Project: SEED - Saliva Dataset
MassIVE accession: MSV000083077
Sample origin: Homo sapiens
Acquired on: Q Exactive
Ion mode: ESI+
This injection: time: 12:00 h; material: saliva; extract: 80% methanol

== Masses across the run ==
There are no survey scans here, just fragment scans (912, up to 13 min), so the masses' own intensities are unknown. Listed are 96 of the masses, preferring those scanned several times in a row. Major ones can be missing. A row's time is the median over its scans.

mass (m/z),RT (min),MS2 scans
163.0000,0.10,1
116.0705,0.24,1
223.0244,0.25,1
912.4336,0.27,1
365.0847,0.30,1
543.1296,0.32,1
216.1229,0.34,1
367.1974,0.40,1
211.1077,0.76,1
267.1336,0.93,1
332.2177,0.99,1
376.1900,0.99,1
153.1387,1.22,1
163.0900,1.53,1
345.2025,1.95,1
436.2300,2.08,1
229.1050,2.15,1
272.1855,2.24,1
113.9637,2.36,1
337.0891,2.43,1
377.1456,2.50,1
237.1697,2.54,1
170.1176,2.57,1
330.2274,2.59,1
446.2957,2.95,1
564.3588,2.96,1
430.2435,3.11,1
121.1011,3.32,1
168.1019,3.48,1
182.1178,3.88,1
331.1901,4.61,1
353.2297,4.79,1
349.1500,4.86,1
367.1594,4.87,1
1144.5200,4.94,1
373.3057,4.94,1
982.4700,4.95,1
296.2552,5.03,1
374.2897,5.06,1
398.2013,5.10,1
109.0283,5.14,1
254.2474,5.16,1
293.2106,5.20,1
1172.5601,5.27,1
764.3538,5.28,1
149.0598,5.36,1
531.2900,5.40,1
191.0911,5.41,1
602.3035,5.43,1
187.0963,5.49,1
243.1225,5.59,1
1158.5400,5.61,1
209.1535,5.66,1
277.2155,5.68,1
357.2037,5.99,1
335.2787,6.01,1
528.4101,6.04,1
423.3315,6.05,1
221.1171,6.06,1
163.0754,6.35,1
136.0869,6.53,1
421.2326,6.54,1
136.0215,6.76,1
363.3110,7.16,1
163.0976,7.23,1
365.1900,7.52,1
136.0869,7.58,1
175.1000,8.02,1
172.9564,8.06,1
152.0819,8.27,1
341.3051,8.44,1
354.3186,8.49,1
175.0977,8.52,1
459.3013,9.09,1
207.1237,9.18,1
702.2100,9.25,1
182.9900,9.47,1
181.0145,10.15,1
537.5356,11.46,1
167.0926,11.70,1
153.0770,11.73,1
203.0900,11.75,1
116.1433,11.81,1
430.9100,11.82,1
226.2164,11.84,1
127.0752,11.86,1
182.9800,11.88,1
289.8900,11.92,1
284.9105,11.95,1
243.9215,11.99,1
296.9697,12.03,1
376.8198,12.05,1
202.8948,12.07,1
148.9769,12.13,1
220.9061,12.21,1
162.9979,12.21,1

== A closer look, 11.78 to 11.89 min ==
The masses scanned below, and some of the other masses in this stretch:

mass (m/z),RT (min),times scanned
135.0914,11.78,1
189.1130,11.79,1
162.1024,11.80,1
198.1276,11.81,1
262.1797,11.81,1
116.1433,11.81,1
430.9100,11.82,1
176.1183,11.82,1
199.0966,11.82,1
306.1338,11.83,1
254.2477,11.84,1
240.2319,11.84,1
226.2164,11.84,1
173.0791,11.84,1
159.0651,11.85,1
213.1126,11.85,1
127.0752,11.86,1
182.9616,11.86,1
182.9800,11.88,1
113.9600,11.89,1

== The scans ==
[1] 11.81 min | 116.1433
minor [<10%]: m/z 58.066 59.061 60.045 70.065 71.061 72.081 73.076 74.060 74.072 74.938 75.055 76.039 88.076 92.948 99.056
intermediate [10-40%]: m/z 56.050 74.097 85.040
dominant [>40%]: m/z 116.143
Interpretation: Ion C7H18N+, likely [M+H]+ of C7H17N; structure open.

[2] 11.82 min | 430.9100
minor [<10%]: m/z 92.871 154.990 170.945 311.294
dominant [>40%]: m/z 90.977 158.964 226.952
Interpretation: Reads as salt cluster ion. (p = 0.80)

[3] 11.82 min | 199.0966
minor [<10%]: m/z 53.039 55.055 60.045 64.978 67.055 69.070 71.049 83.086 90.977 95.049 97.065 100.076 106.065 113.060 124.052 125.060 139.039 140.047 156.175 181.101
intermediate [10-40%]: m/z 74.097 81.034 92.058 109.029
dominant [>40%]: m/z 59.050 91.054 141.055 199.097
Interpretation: Ion C10H15O4+, likely [M+H]+ of C10H14O4; structure open. (p = 0.78).
Peak assignments: 55.055: C4H7+; 59.050: C3H7O+; 71.049: C4H7O+; 81.034: C5H5O+; 83.086: C6H11+; 91.054: C7H7+; 95.049: C6H7O+; 97.065: C6H9O+; 109.029: C6H5O2+; 113.060: C6H9O2+; 125.060: C7H9O2+; 139.039: C7H7O3+; 140.047: C7H8O3+•; 141.055: C7H9O3+; 199.097: precursor

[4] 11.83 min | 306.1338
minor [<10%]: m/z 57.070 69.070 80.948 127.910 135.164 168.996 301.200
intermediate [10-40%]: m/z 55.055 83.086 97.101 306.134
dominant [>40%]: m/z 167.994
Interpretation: Ion formula probably C17H24NS2+. (p = 0.51).
Peak assignments: 55.055: C4H7+; 69.070: C5H9+; 83.086: C6H11+; 97.101: C7H13+; 167.994: C7H6NS2+; 306.134: precursor

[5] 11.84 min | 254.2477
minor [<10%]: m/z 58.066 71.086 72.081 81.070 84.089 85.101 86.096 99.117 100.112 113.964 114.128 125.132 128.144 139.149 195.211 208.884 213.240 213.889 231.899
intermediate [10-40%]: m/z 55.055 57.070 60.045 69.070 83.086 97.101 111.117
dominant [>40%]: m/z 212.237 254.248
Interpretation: Ion C16H32NO+, likely [M+H]+ of C16H31NO; structure open. (p = 0.82).
Peak assignments: 55.055: C4H7+; 57.070: C4H9+; 60.045: C2H6NO+; 69.070: C5H9+; 71.086: C5H11+; 83.086: C6H11+; 85.101: C6H13+; 97.101: C7H13+; 111.117: C8H15+; 125.132: C9H17+; 195.211: C14H27+; 212.237: C14H30N+; 254.248: precursor

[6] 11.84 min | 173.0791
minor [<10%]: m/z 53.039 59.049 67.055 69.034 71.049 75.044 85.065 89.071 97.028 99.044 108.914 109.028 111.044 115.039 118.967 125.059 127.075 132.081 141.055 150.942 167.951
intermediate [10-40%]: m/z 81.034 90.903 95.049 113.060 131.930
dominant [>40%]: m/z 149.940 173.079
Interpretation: Reads as inorganic or metal-containing ion. This scan alone may not settle the call. (p = 0.69)

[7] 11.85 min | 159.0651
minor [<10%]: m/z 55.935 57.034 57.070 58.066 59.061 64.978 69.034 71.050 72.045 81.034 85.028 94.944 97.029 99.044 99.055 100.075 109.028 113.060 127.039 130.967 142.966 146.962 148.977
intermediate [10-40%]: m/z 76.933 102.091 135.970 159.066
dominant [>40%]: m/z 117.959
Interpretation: Ion formula probably C7H11O4+. This scan alone may not settle the call. Much of the strong signal is not assigned to this ion.

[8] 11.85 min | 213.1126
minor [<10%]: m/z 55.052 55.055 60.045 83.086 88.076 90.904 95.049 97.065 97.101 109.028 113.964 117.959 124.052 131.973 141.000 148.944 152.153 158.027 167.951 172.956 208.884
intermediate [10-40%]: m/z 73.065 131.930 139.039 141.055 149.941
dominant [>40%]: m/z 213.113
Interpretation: Composition C11H17O4+; not identified further. This scan alone may not settle the call.

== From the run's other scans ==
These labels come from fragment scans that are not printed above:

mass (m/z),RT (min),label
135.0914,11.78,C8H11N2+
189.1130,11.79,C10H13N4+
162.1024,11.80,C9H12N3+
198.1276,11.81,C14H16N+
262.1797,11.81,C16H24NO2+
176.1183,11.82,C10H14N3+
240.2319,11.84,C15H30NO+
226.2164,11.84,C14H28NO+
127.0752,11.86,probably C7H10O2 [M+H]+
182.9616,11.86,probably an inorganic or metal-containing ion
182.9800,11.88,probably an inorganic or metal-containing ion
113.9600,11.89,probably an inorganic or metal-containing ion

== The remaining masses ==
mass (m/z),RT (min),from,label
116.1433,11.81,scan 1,probably C7H17N [M+H]+
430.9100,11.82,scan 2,probably a salt cluster ion
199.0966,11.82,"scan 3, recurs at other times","probably C10H14O4 [M+H]+ (perhaps background, or a peak's tail)"
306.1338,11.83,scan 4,tentatively C17H24NS2+
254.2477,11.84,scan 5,probably C16H31NO [M+H]+
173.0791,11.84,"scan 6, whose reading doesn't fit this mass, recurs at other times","unknown (perhaps background, or a peak's tail)"
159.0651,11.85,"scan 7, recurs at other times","tentatively C7H11O4+ (the spectrum may be mixed) (perhaps background, or a peak's tail)"
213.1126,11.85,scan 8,probably C11H17O4+